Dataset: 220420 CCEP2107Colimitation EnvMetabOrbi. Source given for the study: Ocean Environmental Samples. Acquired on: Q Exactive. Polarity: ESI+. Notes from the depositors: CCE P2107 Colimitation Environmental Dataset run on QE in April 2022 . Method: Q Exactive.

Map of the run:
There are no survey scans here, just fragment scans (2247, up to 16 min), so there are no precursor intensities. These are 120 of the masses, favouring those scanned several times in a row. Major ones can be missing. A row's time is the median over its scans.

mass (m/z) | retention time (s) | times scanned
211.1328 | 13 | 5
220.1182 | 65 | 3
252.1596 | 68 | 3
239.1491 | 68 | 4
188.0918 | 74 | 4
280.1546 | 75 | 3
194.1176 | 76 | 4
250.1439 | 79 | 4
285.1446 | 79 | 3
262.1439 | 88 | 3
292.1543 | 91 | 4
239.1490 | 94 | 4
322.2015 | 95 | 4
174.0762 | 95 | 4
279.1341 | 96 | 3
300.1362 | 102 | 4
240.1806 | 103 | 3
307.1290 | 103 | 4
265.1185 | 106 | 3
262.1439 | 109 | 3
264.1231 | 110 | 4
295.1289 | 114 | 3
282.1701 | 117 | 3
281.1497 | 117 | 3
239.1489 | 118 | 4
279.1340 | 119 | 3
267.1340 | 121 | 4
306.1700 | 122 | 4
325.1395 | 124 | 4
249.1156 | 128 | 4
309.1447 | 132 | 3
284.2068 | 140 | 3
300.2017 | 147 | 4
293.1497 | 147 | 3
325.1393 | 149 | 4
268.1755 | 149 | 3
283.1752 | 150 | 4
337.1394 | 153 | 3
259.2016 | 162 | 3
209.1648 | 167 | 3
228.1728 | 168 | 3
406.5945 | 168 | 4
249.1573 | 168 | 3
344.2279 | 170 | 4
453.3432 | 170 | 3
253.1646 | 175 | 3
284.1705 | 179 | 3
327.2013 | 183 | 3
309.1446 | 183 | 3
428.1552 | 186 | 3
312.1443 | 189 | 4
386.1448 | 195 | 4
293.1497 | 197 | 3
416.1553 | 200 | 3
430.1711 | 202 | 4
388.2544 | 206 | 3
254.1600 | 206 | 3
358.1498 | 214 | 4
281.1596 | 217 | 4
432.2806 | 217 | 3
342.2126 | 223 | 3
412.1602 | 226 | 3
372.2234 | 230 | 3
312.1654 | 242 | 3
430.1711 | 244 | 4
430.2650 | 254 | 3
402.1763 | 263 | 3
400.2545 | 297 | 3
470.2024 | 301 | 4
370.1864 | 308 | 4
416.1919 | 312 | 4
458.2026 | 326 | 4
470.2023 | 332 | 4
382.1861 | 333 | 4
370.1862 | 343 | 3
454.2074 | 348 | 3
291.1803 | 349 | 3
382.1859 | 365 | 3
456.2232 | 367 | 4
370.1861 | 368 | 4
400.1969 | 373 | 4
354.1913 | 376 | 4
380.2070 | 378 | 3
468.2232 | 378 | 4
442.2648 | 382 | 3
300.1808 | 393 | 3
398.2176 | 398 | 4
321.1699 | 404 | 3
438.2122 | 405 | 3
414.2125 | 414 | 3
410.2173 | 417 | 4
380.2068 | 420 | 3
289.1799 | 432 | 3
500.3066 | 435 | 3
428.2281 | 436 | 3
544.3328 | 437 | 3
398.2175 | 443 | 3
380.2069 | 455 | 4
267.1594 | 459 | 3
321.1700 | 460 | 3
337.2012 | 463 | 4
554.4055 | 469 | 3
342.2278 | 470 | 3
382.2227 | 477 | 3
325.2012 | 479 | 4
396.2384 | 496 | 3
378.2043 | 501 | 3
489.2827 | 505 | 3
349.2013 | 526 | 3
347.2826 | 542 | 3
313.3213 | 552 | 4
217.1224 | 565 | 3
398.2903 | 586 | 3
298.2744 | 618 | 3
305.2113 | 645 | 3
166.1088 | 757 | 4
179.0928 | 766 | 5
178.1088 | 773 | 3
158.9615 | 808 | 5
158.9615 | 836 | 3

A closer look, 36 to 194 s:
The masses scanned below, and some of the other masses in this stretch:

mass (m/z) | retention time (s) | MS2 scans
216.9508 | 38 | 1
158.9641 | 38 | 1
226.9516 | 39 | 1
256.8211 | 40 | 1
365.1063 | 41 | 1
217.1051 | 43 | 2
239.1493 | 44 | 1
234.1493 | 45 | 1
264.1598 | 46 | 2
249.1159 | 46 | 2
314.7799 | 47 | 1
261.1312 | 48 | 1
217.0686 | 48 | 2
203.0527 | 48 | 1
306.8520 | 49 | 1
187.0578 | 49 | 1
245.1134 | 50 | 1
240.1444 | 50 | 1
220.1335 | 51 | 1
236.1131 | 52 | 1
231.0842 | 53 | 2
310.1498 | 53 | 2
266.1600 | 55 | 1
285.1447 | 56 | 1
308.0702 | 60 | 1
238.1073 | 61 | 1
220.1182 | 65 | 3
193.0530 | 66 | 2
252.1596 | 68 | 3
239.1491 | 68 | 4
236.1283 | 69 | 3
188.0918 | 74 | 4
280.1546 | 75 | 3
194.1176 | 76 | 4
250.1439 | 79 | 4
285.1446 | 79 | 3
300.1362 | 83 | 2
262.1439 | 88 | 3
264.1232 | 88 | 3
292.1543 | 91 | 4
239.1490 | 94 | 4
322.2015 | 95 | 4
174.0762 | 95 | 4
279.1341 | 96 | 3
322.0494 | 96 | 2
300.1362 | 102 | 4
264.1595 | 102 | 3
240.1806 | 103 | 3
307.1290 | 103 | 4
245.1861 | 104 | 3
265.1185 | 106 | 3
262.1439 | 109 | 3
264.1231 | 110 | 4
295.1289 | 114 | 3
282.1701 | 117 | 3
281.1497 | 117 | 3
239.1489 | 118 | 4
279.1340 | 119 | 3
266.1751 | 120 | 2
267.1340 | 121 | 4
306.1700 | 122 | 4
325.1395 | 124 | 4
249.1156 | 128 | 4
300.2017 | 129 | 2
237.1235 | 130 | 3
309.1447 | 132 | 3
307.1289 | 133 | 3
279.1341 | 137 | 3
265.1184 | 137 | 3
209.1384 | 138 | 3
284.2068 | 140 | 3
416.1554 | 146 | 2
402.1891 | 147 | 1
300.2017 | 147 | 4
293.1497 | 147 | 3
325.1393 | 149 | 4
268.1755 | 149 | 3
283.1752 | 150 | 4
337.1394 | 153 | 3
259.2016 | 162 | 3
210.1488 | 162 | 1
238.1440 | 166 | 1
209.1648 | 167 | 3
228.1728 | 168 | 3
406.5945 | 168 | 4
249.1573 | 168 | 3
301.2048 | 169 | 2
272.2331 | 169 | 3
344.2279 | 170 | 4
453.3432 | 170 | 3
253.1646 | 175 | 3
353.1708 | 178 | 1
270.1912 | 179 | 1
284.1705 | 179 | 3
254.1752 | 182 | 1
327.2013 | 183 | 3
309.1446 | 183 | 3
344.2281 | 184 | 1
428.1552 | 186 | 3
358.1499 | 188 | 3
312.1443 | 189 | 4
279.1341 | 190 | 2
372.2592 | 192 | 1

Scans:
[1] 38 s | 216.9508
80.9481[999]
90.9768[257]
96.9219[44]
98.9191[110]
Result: Reads as inorganic or metal-containing ion.

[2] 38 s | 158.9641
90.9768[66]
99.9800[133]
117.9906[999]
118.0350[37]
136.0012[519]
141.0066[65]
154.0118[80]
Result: Reads as salt cluster ion. A better scan would help confirm this.

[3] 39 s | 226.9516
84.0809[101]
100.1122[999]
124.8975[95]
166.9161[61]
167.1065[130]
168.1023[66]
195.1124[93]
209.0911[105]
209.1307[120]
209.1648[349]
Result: Reads as salt cluster ion. A better scan would help confirm this.

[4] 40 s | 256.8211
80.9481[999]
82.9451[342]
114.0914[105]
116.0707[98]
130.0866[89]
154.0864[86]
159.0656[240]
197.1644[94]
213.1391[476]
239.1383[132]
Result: Reads as inorganic or metal-containing ion. A better scan would help confirm this.

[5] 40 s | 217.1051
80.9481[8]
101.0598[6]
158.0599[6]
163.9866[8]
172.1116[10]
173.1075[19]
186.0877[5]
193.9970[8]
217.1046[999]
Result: Reads as inorganic or metal-containing ion. A better scan would help confirm this.

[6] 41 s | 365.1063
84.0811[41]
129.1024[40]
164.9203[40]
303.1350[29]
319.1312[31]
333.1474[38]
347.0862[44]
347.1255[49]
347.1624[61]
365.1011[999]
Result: Reads as metal adduct ion.

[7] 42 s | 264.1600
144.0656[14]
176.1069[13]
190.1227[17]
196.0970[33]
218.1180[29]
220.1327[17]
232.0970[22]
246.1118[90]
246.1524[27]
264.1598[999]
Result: Composition C15H22NO3+; not identified further.
Peaks: 144.0656 C6H10NO3+ (C9H12 lost); 176.1069 C11H14NO+ (C4H8O2 lost); 190.1227 C12H16NO+ (C3H6O2 lost); 196.0970 C10H14NO3+ (C5H8 lost); 218.1180 C13H16NO2+ (C2H6O lost); 220.1327 C13H18NO2+ (C2H4O lost); 264.1598 precursor

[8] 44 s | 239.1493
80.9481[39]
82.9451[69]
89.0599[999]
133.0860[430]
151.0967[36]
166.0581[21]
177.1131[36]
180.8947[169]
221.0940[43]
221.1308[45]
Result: Tentatively pentaethylene glycol, OCCOCCOCCOCCOCCO (C10H22O6, [M+H]+). Class: Organooxygen compounds. A better scan would help confirm this.
Peaks: 89.0599 C4H9O2+ (C6H14O4 lost); 133.0860 C6H13O3+ (C4H10O3 lost)
Structure candidates for C10H22O6 [M+H]+, most likely first: 0.64 pentaethylene glycol, OCCOCCOCCOCCOCCO; 0.36 other

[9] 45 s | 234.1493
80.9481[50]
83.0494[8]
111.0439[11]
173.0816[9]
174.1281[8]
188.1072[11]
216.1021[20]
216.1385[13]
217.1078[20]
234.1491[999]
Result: Composition C14H20NO2+; not identified further. A better scan would help confirm this.

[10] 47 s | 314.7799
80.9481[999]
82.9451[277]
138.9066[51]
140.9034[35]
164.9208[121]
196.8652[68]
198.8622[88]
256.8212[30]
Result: Reads as inorganic or metal-containing ion.

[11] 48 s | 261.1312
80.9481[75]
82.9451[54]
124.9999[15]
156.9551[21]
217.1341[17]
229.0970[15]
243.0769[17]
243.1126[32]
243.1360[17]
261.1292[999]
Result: Appears at about the same time as scan 8, and together they fit one molecule, C10H22O6, as [M+H]+ there and [M+Na]+ here. Without that clue: No confident match or formula.

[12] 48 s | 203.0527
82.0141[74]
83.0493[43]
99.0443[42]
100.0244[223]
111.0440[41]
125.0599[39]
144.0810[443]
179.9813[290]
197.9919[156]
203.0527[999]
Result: Ion formula probably C6H12NaO6+. A better scan would help confirm this.

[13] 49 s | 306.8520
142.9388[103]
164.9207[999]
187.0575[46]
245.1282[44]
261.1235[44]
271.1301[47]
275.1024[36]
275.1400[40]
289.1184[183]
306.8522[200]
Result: Reads as inorganic or metal-containing ion. A better scan would help confirm this.

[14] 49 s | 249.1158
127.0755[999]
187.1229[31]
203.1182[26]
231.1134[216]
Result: Fragments with one fitting formula: 127.0755 C7H11O2+. Candidate ion formulas, none certain: C11H21O4S+, score 0.34.

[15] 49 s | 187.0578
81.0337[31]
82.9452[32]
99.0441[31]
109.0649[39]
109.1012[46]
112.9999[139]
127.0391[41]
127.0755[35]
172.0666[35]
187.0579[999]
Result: Ion formula probably C6H12NaO5+. A better scan would help confirm this.

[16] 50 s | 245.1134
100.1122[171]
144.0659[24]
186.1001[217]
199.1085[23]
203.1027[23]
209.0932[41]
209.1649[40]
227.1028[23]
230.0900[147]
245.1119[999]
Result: Neutral losses: H2O to 227.1028, 2 H2O to 209.0932, C2H2O to 203.1027, CH2O2 to 199.1085. Fragments with one fitting formula: 144.0659 C6H10NO3+, 100.1122 C6H14N+.

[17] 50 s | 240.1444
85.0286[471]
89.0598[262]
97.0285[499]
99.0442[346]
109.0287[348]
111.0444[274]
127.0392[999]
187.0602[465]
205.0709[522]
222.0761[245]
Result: Ion formula probably C9H22NO6+. The call may need more than this one scan.
Peaks: 85.0286 C4H5O2+; 89.0598 C4H9O2+ (C5H13NO4 lost); 97.0285 C5H5O2+; 99.0442 C5H7O2+; 109.0287 C6H5O2+; 111.0444 C6H7O2+; 127.0392 C6H7O3+

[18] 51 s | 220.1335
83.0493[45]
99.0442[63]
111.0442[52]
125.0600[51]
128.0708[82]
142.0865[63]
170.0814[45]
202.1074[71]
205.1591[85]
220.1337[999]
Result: Composition C13H18NO2+; not identified further.
Peaks: 83.0493 C5H7O+ (C8H11NO lost); 99.0442 C5H7O2+ (C8H11N lost); 111.0442 C6H7O2+ (C7H11N lost); 125.0600 C7H9O2+ (C6H9N lost); 128.0708 C6H10NO2+ (C7H8 lost); 142.0865 C7H12NO2+ (C6H6 lost); 220.1337 precursor

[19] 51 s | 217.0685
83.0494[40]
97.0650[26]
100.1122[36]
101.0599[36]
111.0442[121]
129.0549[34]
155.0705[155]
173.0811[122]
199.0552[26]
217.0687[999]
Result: C7H14NaO6+; most likely C7H14O6 as [M+Na]+. No structure assigned.

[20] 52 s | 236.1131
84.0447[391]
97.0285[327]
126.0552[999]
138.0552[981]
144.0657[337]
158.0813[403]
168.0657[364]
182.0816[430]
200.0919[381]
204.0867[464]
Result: [M+H]+ of C9H17NO6; probably Methyl 2-acetamido-2-deoxy-glucopyranoside, COC1OC(CO)C(O)C(O)C1NC(C)=O or a near isomer. Class: Organooxygen compounds.
Peaks: 84.0447 C4H6NO+ (C5H12O5 lost); 97.0285 C5H5O2+; 126.0552 C6H8NO2+; 138.0552 C7H8NO2+; 144.0657 C6H10NO3+ (C3H8O3 lost); 158.0813 C7H12NO3+ (C2H6O3 lost); 168.0657 C8H10NO3+; 182.0816 C9H12NO3+ (3 H2O lost); 200.0919 C9H14NO4+ (2 H2O lost); 204.0867 C8H14NO5+ (CH4O lost)

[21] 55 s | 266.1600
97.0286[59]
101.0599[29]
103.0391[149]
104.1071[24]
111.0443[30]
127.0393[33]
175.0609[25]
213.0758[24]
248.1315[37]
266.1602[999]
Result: Ion formula probably C11H24NO6+.
Peaks: 97.0286 C5H5O2+; 101.0599 C5H9O2+ (C6H15NO4 lost); 103.0391 C4H7O3+ (C7H17NO3 lost); 104.1071 C5H14NO+ (C6H10O5 lost); 111.0443 C6H7O2+; 127.0393 C6H7O3+; 266.1602 precursor

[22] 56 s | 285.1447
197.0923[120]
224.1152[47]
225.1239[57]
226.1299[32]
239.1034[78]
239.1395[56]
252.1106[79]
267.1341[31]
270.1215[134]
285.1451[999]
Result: [M+H]+ of C13H20N2O5, probably Palythene, CC=CNC1=C(OC)C(=NCC(=O)O)CC(O)(CO)C1. Class: Carboxylic acids and derivatives.
Peaks: 197.0923 C9H13N2O3+ (C4H8O2 lost); 224.1152 C11H16N2O3+•; 225.1239 C11H17N2O3+ (piece *N=C1CC(O)(CO)CC(NC=CC)=C1OC); 239.1034 C11H15N2O4+ (C2H6O lost); 239.1395 C12H19N2O3+ (CH2O2 lost); 252.1106 C12H16N2O4+•; 267.1341 C13H19N2O4+ (H2O lost); 270.1215 C12H18N2O5+•; 285.1451 precursor
Structure candidates for C13H20N2O5 [M+H]+, most likely first: 0.73 Palythene, CC=CNC1=C(OC)C(=NCC(=O)O)CC(O)(CO)C1; 0.27 other

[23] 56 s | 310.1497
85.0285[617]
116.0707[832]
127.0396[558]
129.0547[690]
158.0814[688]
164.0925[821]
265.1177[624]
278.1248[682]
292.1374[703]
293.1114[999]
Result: Ion formula probably C12H24NO8+.
Peaks: 85.0285 C4H5O2+; 116.0707 C5H10NO2+ (C7H14O6 lost); 127.0396 C6H7O3+; 129.0547 C6H9O3+ (C6H15NO5 lost); 158.0814 C7H12NO3+ (C5H12O5 lost); 164.0925 C6H14NO4+ (C6H10O4 lost)

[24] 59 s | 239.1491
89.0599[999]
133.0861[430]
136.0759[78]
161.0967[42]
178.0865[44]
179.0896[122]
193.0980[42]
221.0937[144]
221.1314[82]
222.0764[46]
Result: Fragments with one fitting formula: 136.0759 C8H10NO+, 133.0861 C6H13O3+, 89.0599 C4H9O2+. Possible markers: 133.0861 (polyethylene glycol unit), 89.0599 (polyethylene glycol unit). Candidate ion formulas, none certain: C10H23O6+, score 0.44.

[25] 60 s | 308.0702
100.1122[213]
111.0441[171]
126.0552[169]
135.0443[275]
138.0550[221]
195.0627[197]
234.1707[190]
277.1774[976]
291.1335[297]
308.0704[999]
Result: Composition C13H14N3O4S+; not identified further. A better scan would help confirm this.

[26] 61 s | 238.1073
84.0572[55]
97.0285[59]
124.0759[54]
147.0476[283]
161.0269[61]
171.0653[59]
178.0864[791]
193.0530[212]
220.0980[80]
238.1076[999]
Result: C12H16NO4+; most likely C12H15NO4 as [M+H]+. No structure assigned.
Peaks: 97.0285 C5H5O2+ (C7H11NO2 lost); 124.0759 C7H10NO+ (C5H6O3 lost); 171.0653 C8H11O4+ (C4H5N lost); 178.0864 C10H12NO2+ (C2H4O2 lost); 220.0980 C12H14NO3+ (H2O lost); 238.1076 precursor

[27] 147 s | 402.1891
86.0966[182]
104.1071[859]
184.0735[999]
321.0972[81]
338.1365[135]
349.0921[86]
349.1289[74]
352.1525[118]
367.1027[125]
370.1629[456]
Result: C15H33NO9P+; most likely C15H32NO9P as [M+H]+. No structure assigned.
Peaks: 86.0966 C5H12N+; 104.1071 C5H14NO+; 184.0735 C5H15NO4P+; 338.1365 C13H25NO7P+; 352.1525 C14H27NO7P+; 370.1629 C14H29NO8P+ (CH4O lost)

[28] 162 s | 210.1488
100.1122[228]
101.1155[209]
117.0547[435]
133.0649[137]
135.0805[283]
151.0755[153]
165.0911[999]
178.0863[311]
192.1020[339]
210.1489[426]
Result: C12H20NO2+; most likely C12H19NO2 as [M+H]+. No structure assigned.
Peaks: 100.1122 C6H14N+ (C6H6O2 lost); 133.0649 C9H9O+; 135.0805 C9H11O+ (C3H9NO lost); 151.0755 C9H11O2+ (C3H9N lost); 165.0911 C10H13O2+ (C2H7N lost); 210.1489 precursor
Structure candidates for C12H19NO2 [M+H]+, most likely first: 0.46 2,5-Dimethoxy-4-methylamphetamine, COc1cc(CC(C)N)c(OC)cc1C; 0.54 other

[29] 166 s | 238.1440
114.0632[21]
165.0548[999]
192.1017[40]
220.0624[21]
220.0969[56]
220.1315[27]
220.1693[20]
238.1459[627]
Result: Candidate ion formulas, none certain: C13H20NO3+, score 0.89. If right, neutral C13H19NO3, [M+H]+. Assuming C13H20NO3+: assigned ions: 192.1017 C11H14NO2+, 165.0548 C9H9O3+.

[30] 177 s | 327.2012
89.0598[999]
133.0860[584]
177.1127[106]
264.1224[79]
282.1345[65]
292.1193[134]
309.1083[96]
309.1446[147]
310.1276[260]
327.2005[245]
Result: Tentatively heptaethylene glycol, OCCOCCOCCOCCOCCOCCOCCO or a related isomer (C14H30O8, [M+H]+).
Peaks: 89.0598 C4H9O2+; 133.0860 C6H13O3+ (C8H18O5 lost); 177.1127 C8H17O4+ (C6H14O4 lost); 327.2005 precursor
Structure candidates for C14H30O8 [M+H]+, most likely first: 0.13 heptaethylene glycol, OCCOCCOCCOCCOCCOCCOCCO; 0.87 other

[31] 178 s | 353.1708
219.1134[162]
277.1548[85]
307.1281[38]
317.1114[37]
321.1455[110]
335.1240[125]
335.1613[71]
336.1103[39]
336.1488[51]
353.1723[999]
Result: C17H25N2O6+; most likely C17H24N2O6 as [M+H]+. No structure assigned. A better scan would help confirm this.
Peaks: 219.1134 C12H15N2O2+ (C5H10O4 lost); 277.1548 C15H21N2O3+ (C2H4O3 lost); 321.1455 C16H21N2O5+ (CH4O lost); 335.1613 C17H23N2O5+ (H2O lost); 353.1723 precursor

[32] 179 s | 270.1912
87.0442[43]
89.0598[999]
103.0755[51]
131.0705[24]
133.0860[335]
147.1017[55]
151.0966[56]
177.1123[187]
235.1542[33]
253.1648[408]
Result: C11H28NO6+; most likely C11H24O6 as [M+NH4]+. No structure assigned. Class: Organooxygen compounds.
Peaks: 87.0442 C4H7O2+; 89.0598 C4H9O2+; 103.0755 C5H11O2+; 133.0860 C6H13O3+; 147.1017 C7H15O3+; 151.0966 C6H15O4+ (C5H13NO2 lost); 177.1123 C8H17O4+; 253.1648 C11H25O6+ (NH3 lost)
Structure candidates for C11H24O6 [M+NH4]+, most likely first: 0.10 CC(CO)OCCOCCOCCOCCO (in silico); 0.10 CC(O)COCCOCCOCCOCCO; 0.07 2,5,8,11,14-Pentaoxahexadecan-16-ol, COCCOCCOCCOCCOCCO; 0.73 other

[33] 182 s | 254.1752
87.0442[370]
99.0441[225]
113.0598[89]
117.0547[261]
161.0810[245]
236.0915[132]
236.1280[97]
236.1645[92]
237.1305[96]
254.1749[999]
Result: Ion formula probably C14H24NO3+.
Peaks: 87.0442 C4H7O2+ (C10H17NO lost); 99.0441 C5H7O2+ (C9H17NO lost); 113.0598 C6H9O2+ (C8H15NO lost); 117.0547 C5H9O3+ (C9H15N lost); 236.1645 C14H22NO2+ (H2O lost); 254.1749 precursor

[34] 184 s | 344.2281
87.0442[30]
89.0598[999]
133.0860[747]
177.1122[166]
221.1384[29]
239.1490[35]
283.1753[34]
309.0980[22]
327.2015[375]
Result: Appears at about the same time as scan 30, and the two masses fit one molecule, C14H30O8, as [M+H]+ there and [M+NH4]+ here. heptaethylene glycol, OCCOCCOCCOCCOCCOCCOCCO; C14H30O8, [M+NH4]+. No standard was run. Class: Organooxygen compounds.
Peaks: 89.0598 C4H9O2+ (piece *CCOCCO); 133.0860 C6H13O3+ (piece *CCOCCOCCO); 177.1122 C8H17O4+ (piece *CCOCCOCCOCCO); 327.2015 C14H31O8+ (NH3 lost)
Structure candidates for C14H30O8 [M+NH4]+, most likely first: 0.96 heptaethylene glycol, OCCOCCOCCOCCOCCOCCOCCO; 0.04 other

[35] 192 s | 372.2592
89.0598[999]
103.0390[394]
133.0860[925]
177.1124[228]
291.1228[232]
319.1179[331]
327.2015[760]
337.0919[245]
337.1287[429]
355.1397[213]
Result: C16H38NO8+; most likely C16H34O8 as [M+NH4]+. No structure assigned. Class: Organooxygen compounds. A better scan would help confirm this.
Peaks: 89.0598 C4H9O2+; 103.0390 C4H7O3+; 133.0860 C6H13O3+; 177.1124 C8H17O4+; 327.2015 C14H31O8+ (C2H7N lost)

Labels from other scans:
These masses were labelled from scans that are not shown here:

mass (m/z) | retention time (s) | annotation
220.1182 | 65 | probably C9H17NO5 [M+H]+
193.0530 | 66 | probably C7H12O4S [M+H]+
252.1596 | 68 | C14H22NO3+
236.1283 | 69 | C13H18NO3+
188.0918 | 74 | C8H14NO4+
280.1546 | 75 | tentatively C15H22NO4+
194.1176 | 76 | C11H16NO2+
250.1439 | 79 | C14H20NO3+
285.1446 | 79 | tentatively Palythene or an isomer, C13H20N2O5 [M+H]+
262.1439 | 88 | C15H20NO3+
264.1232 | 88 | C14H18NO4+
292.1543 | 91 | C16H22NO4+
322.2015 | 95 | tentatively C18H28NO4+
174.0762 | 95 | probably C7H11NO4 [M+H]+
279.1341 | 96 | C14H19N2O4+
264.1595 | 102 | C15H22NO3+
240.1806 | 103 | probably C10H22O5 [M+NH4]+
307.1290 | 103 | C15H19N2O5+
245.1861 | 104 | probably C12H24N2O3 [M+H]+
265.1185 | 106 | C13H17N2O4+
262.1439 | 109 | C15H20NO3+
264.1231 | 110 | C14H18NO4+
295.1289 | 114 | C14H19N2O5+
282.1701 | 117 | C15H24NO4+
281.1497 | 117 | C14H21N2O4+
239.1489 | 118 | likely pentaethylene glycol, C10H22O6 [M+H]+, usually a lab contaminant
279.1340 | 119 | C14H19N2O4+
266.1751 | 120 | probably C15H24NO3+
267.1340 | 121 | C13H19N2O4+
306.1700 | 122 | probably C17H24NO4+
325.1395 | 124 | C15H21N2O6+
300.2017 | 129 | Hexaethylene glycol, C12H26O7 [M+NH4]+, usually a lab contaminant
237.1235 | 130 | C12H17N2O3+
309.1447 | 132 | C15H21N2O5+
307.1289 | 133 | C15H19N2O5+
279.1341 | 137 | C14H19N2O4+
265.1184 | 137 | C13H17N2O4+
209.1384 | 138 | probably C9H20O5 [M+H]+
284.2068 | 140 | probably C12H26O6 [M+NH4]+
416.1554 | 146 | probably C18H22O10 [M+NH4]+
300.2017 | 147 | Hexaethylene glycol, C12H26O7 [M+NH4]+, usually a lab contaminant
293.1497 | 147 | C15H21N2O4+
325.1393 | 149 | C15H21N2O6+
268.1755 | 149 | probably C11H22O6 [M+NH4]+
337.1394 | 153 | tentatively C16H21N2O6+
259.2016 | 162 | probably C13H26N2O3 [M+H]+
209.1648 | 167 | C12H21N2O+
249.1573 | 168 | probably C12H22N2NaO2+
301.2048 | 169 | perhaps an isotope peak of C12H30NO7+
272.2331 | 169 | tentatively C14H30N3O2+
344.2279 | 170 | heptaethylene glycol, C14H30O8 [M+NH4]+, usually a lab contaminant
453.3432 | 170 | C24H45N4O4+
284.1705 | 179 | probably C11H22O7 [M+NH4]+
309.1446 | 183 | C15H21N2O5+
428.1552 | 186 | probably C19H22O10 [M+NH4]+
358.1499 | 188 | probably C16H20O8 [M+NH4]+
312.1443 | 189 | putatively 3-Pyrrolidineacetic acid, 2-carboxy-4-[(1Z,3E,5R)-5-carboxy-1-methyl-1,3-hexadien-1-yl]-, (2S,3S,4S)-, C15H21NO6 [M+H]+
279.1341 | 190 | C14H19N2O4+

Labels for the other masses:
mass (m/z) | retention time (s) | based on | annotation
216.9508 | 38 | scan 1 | probably an inorganic or metal-containing ion
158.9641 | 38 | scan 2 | probably a salt cluster ion
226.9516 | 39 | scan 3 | probably a salt cluster ion
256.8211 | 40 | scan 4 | probably an inorganic or metal-containing ion
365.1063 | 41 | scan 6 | probably a metal adduct ion
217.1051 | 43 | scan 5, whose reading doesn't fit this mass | unknown
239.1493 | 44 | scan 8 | tentatively pentaethylene glycol, C10H22O6 [M+H]+, usually a lab contaminant
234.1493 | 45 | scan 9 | probably C14H20NO2+
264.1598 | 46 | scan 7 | C15H22NO3+
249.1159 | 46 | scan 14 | unknown
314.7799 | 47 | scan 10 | probably an inorganic or metal-containing ion
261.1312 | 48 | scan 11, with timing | probably [M+Na]+ of the molecule that gives 239.1493 (tentatively pentaethylene glycol), usually a lab contaminant
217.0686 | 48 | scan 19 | probably C7H14O6 [M+Na]+
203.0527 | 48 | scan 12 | tentatively C6H12NaO6+
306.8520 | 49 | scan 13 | probably an inorganic or metal-containing ion
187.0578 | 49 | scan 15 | tentatively C6H12NaO5+
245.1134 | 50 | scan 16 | unknown
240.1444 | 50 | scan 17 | tentatively C9H22NO6+
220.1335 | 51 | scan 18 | C13H18NO2+
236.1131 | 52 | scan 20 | likely Methyl 2-acetamido-2-deoxy-glucopyranoside or an isomer, C9H17NO6 [M+H]+
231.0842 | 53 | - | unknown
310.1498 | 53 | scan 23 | tentatively C12H24NO8+
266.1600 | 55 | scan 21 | tentatively C11H24NO6+
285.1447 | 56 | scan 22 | likely Palythene, C13H20N2O5 [M+H]+
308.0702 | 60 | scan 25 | probably C13H14N3O4S+
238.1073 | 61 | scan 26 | probably C12H15NO4 [M+H]+
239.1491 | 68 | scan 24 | unknown
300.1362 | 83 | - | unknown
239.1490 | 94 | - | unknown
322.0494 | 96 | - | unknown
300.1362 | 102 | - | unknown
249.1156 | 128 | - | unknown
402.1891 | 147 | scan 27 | probably C15H32NO9P [M+H]+
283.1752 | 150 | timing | probably [M+H]+ of the molecule that gives 300.2017 (Hexaethylene glycol), usually a lab contaminant
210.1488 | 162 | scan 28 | probably C12H19NO2 [M+H]+
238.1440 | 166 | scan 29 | unknown
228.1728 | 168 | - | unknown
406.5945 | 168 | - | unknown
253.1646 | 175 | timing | probably [M+H]+ of the molecule that gives 270.1912 (C11H24O6)
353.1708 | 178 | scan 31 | probably C17H24N2O6 [M+H]+
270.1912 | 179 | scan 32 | probably C11H24O6 [M+NH4]+
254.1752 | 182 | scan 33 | tentatively C14H24NO3+
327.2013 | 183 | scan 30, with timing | probably [M+H]+ of the molecule that gives 344.2281 (heptaethylene glycol), usually a lab contaminant
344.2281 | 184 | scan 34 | heptaethylene glycol, C14H30O8 [M+NH4]+, usually a lab contaminant
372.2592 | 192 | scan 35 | probably C16H34O8 [M+NH4]+

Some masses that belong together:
- At 44 s, 2 masses probably come from one molecule, tentatively pentaethylene glycol (C10H22O6), usually a lab contaminant: 239.1493 [M+H]+ and 261.1312 [M+Na]+.
- At 147 s, 2 masses probably come from one molecule, Hexaethylene glycol (C12H26O7), usually a lab contaminant: 300.2017 [M+NH4]+ and 283.1752 [M+H]+.
- At 179 s, 2 masses probably come from one molecule, C11H24O6: 270.1912 [M+NH4]+ and 253.1646 [M+H]+.
- At 184 s, 2 masses probably come from one molecule, heptaethylene glycol (C14H30O8), usually a lab contaminant: 344.2281 [M+NH4]+ and 327.2013 [M+H]+.